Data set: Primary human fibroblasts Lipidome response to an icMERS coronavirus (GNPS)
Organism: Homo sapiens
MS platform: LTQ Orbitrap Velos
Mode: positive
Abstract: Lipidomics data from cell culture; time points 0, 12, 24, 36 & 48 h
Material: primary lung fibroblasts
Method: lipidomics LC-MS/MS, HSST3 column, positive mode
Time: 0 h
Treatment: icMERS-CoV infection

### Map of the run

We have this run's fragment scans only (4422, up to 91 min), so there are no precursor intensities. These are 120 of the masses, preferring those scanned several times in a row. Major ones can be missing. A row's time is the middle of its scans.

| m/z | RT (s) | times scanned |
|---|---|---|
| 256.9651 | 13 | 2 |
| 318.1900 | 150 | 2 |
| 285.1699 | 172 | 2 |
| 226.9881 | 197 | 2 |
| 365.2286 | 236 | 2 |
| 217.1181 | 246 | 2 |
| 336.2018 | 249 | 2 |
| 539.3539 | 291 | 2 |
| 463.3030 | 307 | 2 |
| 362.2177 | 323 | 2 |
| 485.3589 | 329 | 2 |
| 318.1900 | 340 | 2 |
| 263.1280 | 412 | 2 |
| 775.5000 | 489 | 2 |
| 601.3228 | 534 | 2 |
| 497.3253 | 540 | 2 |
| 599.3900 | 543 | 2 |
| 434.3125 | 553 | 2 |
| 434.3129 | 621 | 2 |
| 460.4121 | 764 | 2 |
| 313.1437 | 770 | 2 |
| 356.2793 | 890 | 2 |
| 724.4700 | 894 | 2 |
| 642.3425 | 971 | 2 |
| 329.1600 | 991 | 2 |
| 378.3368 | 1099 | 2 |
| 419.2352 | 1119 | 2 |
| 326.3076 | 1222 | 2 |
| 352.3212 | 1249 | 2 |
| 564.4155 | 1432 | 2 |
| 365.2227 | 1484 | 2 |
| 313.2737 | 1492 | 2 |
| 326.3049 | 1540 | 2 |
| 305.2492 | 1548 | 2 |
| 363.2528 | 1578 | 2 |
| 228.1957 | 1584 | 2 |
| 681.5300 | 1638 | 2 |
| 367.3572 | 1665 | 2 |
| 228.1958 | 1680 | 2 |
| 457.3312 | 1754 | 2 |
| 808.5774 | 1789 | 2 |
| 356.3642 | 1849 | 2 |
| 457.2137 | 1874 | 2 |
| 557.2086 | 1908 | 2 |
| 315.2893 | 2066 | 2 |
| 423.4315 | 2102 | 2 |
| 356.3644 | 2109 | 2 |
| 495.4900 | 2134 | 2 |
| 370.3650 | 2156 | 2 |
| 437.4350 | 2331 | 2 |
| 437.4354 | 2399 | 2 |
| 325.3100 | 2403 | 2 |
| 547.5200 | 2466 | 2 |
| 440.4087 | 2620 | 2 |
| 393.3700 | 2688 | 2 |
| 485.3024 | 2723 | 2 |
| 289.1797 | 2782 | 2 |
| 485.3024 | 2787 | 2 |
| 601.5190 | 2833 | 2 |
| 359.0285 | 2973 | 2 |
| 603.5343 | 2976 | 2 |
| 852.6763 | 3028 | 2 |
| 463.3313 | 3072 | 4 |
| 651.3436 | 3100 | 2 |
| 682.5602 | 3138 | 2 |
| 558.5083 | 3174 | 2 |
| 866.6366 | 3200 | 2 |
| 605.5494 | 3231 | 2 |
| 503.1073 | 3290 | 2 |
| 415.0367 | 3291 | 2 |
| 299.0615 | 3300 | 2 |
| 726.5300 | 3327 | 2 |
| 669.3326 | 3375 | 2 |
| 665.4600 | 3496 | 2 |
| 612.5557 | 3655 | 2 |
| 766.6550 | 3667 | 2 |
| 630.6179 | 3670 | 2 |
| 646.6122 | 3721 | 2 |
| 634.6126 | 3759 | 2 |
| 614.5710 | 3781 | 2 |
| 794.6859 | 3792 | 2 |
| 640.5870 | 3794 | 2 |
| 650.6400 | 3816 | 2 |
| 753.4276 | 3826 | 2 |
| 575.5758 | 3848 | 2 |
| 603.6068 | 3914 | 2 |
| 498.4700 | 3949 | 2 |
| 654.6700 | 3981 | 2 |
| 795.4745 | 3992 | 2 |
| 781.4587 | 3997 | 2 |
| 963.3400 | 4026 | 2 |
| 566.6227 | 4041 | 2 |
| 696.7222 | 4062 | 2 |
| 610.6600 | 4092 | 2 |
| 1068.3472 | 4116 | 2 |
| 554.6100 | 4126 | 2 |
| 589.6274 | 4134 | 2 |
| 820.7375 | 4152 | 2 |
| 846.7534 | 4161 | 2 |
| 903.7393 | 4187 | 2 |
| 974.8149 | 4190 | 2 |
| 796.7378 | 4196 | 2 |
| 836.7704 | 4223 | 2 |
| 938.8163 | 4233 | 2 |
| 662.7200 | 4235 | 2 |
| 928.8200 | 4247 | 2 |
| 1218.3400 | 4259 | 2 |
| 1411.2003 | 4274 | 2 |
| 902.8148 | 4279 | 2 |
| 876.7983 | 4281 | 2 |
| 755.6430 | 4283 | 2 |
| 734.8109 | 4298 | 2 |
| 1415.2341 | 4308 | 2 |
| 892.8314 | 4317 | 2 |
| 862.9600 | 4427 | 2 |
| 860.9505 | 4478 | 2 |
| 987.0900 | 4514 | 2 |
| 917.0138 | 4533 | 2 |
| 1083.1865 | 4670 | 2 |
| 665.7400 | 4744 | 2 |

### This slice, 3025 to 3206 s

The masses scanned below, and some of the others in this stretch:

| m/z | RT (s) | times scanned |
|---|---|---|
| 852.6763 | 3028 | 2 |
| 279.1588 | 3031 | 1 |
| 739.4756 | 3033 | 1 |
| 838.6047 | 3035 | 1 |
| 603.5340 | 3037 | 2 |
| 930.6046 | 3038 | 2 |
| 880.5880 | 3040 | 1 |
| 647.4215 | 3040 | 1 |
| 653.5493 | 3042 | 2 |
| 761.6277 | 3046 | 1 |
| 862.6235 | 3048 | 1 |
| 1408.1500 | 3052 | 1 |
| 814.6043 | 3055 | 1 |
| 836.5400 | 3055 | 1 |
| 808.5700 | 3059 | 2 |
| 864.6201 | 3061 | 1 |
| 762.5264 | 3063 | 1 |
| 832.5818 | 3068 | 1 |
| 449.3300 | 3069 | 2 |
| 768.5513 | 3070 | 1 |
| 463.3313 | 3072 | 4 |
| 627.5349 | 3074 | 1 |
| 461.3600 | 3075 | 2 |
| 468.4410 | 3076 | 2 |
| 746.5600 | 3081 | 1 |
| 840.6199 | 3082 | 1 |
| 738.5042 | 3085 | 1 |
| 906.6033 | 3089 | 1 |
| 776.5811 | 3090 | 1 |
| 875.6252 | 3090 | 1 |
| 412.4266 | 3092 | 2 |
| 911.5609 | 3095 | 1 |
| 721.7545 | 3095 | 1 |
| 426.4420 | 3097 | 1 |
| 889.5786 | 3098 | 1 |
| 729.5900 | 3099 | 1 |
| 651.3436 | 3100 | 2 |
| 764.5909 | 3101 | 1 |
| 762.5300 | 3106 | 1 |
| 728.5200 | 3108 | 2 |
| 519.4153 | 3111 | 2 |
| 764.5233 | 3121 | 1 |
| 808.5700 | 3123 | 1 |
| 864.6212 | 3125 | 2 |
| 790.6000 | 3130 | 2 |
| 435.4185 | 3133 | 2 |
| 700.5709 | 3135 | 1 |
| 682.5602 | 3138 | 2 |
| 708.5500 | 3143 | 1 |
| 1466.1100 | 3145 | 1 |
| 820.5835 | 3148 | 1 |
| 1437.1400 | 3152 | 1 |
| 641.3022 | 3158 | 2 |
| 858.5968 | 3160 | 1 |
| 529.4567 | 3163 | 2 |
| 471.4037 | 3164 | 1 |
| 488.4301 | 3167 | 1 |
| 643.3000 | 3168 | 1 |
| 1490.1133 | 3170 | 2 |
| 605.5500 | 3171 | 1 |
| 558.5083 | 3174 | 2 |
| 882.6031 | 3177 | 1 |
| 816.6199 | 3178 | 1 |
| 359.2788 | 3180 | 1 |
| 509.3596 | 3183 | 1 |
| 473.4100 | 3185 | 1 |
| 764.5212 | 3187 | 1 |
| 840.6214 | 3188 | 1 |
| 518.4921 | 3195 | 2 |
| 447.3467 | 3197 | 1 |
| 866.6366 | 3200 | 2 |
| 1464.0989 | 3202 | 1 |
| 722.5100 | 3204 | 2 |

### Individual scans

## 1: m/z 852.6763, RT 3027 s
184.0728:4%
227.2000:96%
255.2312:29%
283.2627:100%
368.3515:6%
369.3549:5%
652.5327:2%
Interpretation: Ion formula probably C46H94NO12+.
Possible structures for C46H90O12 [M+NH4]+ (probability): CCCCCCCCCCCCCCCC(=O)OCCOCCOCCOCCOCCOCCOCCOCCOCCOC(=O)CCCCCCCCCCC: 45%; other: 55%
Fragment ions: 368.3515 = C23H46NO2+; 283.2627 = C18H35O2+; 255.2312 = C16H31O2+; 227.2000 = C14H27O2+

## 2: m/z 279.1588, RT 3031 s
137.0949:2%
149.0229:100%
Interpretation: [M+H]+ of C16H22O4; a weak lead is Dibutyl phthalate, CCCCOC(=O)c1ccccc1C(=O)OCCCC or something close to it. Likely class: Benzene and substituted derivatives.
Fragment ions: 149.0229 = C8H5O3+ (C8H18O lost)

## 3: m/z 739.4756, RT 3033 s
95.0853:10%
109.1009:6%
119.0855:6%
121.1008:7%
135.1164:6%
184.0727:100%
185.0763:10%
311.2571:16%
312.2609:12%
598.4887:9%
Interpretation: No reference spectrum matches. No formula scored well. By mass alone: 135.1164 C10H15+, 121.1008 C9H13+, 119.0855 C9H11+, 109.1009 C8H13+, 95.0853 C7H11+.

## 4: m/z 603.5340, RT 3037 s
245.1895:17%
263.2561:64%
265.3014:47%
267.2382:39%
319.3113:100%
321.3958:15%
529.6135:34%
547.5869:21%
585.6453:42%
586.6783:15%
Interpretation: Ion formula probably C39H71O4+.

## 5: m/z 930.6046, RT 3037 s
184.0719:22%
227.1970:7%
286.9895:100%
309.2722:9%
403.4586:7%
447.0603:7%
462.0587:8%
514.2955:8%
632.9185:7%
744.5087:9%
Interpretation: Ion formula probably C49H89NO13P+. Another ion of the same compound would help confirm this.
Fragment ions: 184.0719 = C5H15NO4P+

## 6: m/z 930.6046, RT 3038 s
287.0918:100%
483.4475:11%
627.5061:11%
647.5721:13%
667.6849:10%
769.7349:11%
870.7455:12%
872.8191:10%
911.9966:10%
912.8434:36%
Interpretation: Ion formula probably C49H89NO13P+. Another ion of the same compound would help confirm this.
Fragment ions: 287.0918 = C16H15O5+

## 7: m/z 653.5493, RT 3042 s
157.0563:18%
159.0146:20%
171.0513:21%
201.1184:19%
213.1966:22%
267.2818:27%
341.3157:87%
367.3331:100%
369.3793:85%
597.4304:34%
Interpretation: The ion is C43H73O4+. This scan alone may not settle the call.

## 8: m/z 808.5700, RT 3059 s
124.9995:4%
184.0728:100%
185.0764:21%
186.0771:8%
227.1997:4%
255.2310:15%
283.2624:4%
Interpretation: C42H83NO11P+; most likely C42H82NO11P as [M+H]+. No structure assigned. Likely class: Glycerophospholipids.
Fragment ions: 283.2624 = C18H35O2+; 255.2310 = C16H31O2+; 184.0728 = C5H15NO4P+

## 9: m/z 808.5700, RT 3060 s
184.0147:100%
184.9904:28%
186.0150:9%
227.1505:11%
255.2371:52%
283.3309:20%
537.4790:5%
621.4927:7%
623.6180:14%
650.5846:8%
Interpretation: C42H83NO11P+; most likely C42H82NO11P as [M+H]+. No structure assigned. Likely class: Glycerophospholipids. This scan alone may not settle the call.
Fragment ions: 186.0150 = C3H9NO6P+; 184.0147 = C7H7NO3P+

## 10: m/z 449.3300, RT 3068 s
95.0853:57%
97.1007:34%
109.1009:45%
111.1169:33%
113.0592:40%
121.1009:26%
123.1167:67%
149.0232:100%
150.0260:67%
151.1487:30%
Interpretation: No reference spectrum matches. No formula scored well. By mass alone: 151.1487 C11H19+, 123.1167 C9H15+, 121.1009 C9H13+, 111.1169 C8H15+, 109.1009 C8H13+, 97.1007 C7H13+, 95.0853 C7H11+.

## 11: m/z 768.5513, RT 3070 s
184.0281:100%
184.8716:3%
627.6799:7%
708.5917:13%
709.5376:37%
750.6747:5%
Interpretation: Ion formula probably C43H79NO8P+. This scan alone may not settle the call.
Fragment ions: 709.5376 = C41H76NO6P+•; 184.0281 = C8H9O3P+•

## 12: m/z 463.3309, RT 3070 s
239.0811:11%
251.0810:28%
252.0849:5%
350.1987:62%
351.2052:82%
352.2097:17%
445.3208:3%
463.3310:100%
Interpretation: [M+H]+ of C30H42N2O2; a weak lead is 1,4-bis(octylamino)anthracene-9,10-dione, CCCCCCCCNc1ccc(NCCCCCCCC)c2c1C(=O)c1ccccc1C2=O or something close to it. Likely class: Anthracenes.
Possible structures for C30H42N2O2 [M+H]+ (probability): 1,4-bis(octylamino)anthracene-9,10-dione, CCCCCCCCNc1ccc(NCCCCCCCC)c2c1C(=O)c1ccccc1C2=O: 20%; 1,4-bis(2-ethylhexylamino)anthracene-9,10-dione, CCCCC(CC)CNc1ccc(NCC(CC)CCCC)c2c1C(=O)c1ccccc1C2=O: 20%; other: 60%
Fragment ions: 463.3310 = C30H43N2O2+ (precursor); 351.2052 = C22H27N2O2+ (C8H16 lost); 350.1987 = C22H26N2O2+•; 251.0810 = C15H11N2O2+; 239.0811 = C14H11N2O2+

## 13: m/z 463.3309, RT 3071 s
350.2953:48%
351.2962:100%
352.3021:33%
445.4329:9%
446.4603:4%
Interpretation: The ion is C30H43N2O2+. This scan alone may not settle the call.

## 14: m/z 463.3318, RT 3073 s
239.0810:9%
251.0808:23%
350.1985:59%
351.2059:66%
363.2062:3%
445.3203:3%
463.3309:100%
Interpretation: [M+H]+ of C30H42N2O2; a weak lead is 1,4-bis(octylamino)anthracene-9,10-dione, CCCCCCCCNc1ccc(NCCCCCCCC)c2c1C(=O)c1ccccc1C2=O or something close to it. Likely class: Anthracenes.
Possible structures for C30H42N2O2 [M+H]+ (probability): 1,4-bis(octylamino)anthracene-9,10-dione, CCCCCCCCNc1ccc(NCCCCCCCC)c2c1C(=O)c1ccccc1C2=O: 20%; 1,4-bis(2-ethylhexylamino)anthracene-9,10-dione, CCCCC(CC)CNc1ccc(NCC(CC)CCCC)c2c1C(=O)c1ccccc1C2=O: 20%; other: 60%
Fragment ions: 463.3309 = C30H43N2O2+ (precursor); 445.3203 = C30H41N2O+ (H2O lost); 363.2062 = C23H27N2O2+ (C7H16 lost); 351.2059 = C22H27N2O2+ (C8H16 lost); 350.1985 = C22H26N2O2+•; 251.0808 = C15H11N2O2+; 239.0810 = C14H11N2O2+

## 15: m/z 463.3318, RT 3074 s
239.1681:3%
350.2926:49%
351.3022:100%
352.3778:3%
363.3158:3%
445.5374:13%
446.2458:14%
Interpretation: [M+H]+ of C30H42N2O2; a weak lead is 1,4-bis(octylamino)anthracene-9,10-dione, CCCCCCCCNc1ccc(NCCCCCCCC)c2c1C(=O)c1ccccc1C2=O or something close to it. Likely class: Anthracenes. This scan alone may not settle the call.
Possible structures for C30H42N2O2 [M+H]+ (probability): 1,4-bis(octylamino)anthracene-9,10-dione, CCCCCCCCNc1ccc(NCCCCCCCC)c2c1C(=O)c1ccccc1C2=O: 23%; 1,4-bis(2-ethylhexylamino)anthracene-9,10-dione, CCCCC(CC)CNc1ccc(NCC(CC)CCCC)c2c1C(=O)c1ccccc1C2=O: 23%; other: 54%
Fragment ions: 351.3022 = C26H39+ (C4H4N2O2 lost); 350.2926 = C21H38N2O2+•

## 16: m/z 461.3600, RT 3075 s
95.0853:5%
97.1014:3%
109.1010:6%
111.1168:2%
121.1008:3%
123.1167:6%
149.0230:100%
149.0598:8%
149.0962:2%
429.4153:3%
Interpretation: C29H49O4+; most likely C29H48O4 as [M+H]+. No structure assigned. Likely class: Benzene and substituted derivatives.
Possible structures for C29H48O4 [M+H]+ (probability): 1-O-decyl 2-O-undecyl benzene-1,2-dicarboxylate, CCCCCCCCCCCOC(=O)c1ccccc1C(=O)OCCCCCCCCCC: 19%; 2-henicosoxycarbonylbenzoic acid, CCCCCCCCCCCCCCCCCCCCCOC(=O)c1ccccc1C(=O)O: 7%; 1-O-decyl 2-O-(9-methyldecyl) benzene-1,2-dicarboxylate, CCCCCCCCCCOC(=O)c1ccccc1C(=O)OCCCCCCCCC(C)C: 3%; other: 71%
Fragment ions: 149.0598 = C9H9O2+; 149.0230 = C8H5O3+; 123.1167 = C9H15+; 109.1010 = C8H13+; 95.0853 = C7H11+

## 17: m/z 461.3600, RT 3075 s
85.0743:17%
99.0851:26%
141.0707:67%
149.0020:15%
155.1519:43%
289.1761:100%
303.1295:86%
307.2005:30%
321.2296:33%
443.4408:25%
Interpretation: The ion is C29H49O4+. This scan alone may not settle the call. Some main peaks are unassigned, so the spectrum may be mixed.

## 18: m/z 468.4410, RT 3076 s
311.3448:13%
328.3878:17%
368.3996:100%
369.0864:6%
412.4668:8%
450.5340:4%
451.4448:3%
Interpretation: The ion is C29H58NO3+. Likely class: Fatty Acyls. This scan alone may not settle the call.

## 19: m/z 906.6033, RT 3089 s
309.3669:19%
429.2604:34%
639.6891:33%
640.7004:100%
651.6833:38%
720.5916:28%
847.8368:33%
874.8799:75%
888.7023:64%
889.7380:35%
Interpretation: Ion formula probably C47H89NO13P+. Another ion of the same compound would help confirm this. Some main peaks are unassigned, so the spectrum may be mixed.

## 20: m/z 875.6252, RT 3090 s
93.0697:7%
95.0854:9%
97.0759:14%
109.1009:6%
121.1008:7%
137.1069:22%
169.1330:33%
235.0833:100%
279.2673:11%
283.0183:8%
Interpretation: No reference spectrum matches. No formula scored well. By mass alone: 137.1069 C8H13N2+, 121.1008 C9H13+, 109.1009 C8H13+, 97.0759 C5H9N2+, 95.0854 C7H11+, 93.0697 C7H9+.

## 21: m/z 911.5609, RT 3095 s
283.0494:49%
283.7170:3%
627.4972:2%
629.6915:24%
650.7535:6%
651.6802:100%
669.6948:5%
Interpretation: The ion is C49H84O13P+. This scan alone may not settle the call. Some main peaks are unassigned, so the spectrum may be mixed.

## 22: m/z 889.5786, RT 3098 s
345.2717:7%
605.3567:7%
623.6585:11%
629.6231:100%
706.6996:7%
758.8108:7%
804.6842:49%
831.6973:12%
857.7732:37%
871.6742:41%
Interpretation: Ion formula probably C47H86O13P+. This scan alone may not settle the call. Some main peaks are unassigned, so the spectrum may be mixed.

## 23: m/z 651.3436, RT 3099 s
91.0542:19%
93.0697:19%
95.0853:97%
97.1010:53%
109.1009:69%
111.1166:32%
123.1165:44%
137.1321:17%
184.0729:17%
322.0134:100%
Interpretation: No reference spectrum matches. No formula scored well. By mass alone: 137.1321 C10H17+, 123.1165 C9H15+, 111.1166 C8H15+, 109.1009 C8H13+, 97.1010 C7H13+, 95.0853 C7H11+, 93.0697 C7H9+, 91.0542 C7H7+. Possible markers: 91.0542 (benzyl or tropylium).

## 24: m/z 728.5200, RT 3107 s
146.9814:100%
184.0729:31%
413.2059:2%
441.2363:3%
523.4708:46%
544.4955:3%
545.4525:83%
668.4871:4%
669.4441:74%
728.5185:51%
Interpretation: C38H76NNaO8P+; most likely C38H76NO8P as [M+Na]+. No structure assigned. Likely class: Glycerophospholipids.
Fragment ions: 728.5185 = C38H76NNaO8P+ (precursor); 669.4441 = C35H67NaO8P+ (C3H9N lost); 146.9814 = C2H5NaO4P+

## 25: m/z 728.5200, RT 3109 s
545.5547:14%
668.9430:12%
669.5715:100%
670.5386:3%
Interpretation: The ion is C38H76NNaO8P+. This scan alone may not settle the call. Some main peaks are unassigned, so the spectrum may be mixed.

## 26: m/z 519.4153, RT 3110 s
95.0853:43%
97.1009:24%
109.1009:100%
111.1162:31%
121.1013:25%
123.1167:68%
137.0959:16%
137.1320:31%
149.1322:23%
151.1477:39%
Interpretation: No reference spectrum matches. No formula scored well. By mass alone: 151.1477 C11H19+, 149.1322 C11H17+, 137.1320 C10H17+, 123.1167 C9H15+, 121.1013 C9H13+, 111.1162 C8H15+, 109.1009 C8H13+, 97.1009 C7H13+, 95.0853 C7H11+.

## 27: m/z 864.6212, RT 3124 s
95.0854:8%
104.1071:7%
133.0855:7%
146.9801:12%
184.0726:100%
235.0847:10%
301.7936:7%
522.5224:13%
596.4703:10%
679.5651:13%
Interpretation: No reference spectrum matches. No formula scored well. By mass alone: 104.1071 C5H14NO+, 95.0854 C7H11+.

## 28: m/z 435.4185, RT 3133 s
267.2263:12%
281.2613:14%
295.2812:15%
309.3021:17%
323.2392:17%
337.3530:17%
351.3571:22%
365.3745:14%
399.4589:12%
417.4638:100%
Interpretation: The ion is C29H55O2+. This scan alone may not settle the call. Some main peaks are unassigned, so the spectrum may be mixed.

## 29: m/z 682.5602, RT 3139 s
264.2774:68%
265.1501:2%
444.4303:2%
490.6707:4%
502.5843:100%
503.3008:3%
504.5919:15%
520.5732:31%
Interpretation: The ion is C40H76NO7+. This scan alone may not settle the call. Some main peaks are unassigned, so the spectrum may be mixed.

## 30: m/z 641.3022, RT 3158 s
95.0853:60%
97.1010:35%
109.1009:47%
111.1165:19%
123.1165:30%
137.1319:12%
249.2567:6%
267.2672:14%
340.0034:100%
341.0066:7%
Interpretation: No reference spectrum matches. No formula scored well. By mass alone: 137.1319 C10H17+, 123.1165 C9H15+, 111.1165 C8H15+, 109.1009 C8H13+, 97.1010 C7H13+, 95.0853 C7H11+.

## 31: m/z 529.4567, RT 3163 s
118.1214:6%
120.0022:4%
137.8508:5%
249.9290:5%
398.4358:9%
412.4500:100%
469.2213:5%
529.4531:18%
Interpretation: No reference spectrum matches. Ranked ion formulas (unconfirmed): C30H61N2O5+, score 0.25. By mass alone: 118.1214 C6H16NO+.

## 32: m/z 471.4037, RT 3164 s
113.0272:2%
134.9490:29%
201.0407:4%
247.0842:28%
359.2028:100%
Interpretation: Ion formula probably C28H55O5+. This scan alone may not settle the call. Some main peaks are unassigned, so the spectrum may be mixed.

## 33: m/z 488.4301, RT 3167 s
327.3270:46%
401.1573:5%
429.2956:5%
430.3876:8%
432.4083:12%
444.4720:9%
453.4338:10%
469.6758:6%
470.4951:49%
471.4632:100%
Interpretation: Ion formula probably C28H58NO5+.

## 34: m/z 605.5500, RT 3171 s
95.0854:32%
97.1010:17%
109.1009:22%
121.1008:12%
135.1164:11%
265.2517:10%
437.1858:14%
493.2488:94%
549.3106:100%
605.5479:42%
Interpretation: Ion formula probably C39H73O4+. Some main peaks are unassigned, so the spectrum may be mixed.

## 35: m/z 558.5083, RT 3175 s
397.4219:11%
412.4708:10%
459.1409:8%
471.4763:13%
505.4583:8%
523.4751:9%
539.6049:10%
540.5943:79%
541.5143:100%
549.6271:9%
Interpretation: Ion formula probably C33H68NO5+. This scan alone may not settle the call.

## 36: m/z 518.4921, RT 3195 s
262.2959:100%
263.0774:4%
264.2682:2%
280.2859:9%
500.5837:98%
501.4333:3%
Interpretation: The ion is C34H64NO2+. This scan alone may not settle the call. Some main peaks are unassigned, so the spectrum may be mixed.

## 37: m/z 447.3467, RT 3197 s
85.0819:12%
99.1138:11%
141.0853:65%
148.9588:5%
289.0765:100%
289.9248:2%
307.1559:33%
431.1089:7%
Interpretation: Ion formula probably C28H47O4+. This scan alone may not settle the call. Some main peaks are unassigned, so the spectrum may be mixed.

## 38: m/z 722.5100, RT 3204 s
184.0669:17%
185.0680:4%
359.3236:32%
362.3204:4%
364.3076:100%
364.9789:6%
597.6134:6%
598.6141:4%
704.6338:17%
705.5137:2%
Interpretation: The ion is C41H73NO7P+. Likely class: Glycerophospholipids. This scan alone may not settle the call.

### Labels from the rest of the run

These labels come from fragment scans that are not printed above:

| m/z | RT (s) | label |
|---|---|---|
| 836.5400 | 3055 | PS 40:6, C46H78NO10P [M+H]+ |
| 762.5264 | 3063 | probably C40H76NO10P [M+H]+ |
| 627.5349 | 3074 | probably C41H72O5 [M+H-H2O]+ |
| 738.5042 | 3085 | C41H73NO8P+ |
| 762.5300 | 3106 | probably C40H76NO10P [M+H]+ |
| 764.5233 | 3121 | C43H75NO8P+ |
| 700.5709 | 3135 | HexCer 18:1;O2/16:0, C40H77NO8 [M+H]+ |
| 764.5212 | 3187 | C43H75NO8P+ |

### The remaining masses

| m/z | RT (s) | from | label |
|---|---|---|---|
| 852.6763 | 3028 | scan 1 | tentatively C46H94NO12+ |
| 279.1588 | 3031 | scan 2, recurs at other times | tentatively Dibutyl phthalate or an isomer, C16H22O4 [M+H]+, usually a lab contaminant (perhaps background, or a peak's tail) |
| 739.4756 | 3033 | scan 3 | not assigned |
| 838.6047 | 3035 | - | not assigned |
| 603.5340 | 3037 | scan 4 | tentatively C39H71O4+ |
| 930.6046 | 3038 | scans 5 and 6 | tentatively C49H89NO13P+ |
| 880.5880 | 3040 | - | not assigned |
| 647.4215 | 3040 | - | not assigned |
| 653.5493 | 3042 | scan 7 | probably C43H73O4+ |
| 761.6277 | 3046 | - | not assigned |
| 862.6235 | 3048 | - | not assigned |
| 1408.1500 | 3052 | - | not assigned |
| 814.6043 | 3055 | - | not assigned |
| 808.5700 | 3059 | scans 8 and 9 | probably C42H82NO11P [M+H]+ |
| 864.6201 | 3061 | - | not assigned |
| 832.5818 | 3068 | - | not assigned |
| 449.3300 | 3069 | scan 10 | not assigned |
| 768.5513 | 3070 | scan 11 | tentatively C43H79NO8P+ |
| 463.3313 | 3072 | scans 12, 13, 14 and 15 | tentatively 1,4-bis(octylamino)anthracene-9,10-dione or an isomer, C30H42N2O2 [M+H]+, usually a lab contaminant |
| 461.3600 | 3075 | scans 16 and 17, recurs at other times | probably C29H48O4 [M+H]+ (perhaps background, or a peak's tail) |
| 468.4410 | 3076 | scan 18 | probably C29H58NO3+ |
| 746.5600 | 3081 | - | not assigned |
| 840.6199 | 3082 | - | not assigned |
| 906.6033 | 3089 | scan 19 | tentatively C47H89NO13P+ (the spectrum may be mixed) |
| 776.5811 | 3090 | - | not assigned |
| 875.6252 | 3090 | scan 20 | not assigned |
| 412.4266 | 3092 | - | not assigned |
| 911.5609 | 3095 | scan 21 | probably C49H84O13P+ (the spectrum may be mixed) |
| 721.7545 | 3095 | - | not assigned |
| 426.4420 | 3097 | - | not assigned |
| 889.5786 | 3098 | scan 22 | tentatively C47H86O13P+ (the spectrum may be mixed) |
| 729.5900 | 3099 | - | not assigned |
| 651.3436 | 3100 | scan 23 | not assigned |
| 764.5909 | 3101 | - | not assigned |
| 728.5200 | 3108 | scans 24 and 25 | probably C38H76NO8P [M+Na]+ |
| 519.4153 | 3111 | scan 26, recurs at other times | not assigned (perhaps background, or a peak's tail) |
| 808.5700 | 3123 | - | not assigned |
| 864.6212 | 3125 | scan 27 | not assigned |
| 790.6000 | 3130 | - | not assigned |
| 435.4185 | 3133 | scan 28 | probably C29H55O2+ (the spectrum may be mixed) |
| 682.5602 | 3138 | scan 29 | probably C40H76NO7+ (the spectrum may be mixed) |
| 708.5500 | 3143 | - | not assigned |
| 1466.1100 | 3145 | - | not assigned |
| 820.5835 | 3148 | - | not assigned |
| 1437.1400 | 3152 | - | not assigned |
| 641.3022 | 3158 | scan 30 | not assigned |
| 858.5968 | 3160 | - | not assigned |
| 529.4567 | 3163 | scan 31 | not assigned |
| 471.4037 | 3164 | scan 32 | tentatively C28H55O5+ (the spectrum may be mixed) |
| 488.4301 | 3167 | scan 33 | tentatively C28H58NO5+ |
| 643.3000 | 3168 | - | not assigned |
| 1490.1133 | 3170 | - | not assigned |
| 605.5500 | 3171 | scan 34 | tentatively C39H73O4+ (the spectrum may be mixed) |
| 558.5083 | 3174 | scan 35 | tentatively C33H68NO5+ |
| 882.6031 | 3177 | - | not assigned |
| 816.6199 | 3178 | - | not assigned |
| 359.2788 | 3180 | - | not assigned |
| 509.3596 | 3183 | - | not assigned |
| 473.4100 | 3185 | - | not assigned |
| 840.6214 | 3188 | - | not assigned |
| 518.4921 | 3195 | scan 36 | probably C34H64NO2+ (the spectrum may be mixed) |
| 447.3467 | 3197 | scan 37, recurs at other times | tentatively C28H47O4+ (the spectrum may be mixed) (perhaps background, or a peak's tail) |
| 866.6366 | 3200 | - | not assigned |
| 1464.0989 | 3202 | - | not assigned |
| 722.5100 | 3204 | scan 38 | probably C41H73NO7P+ |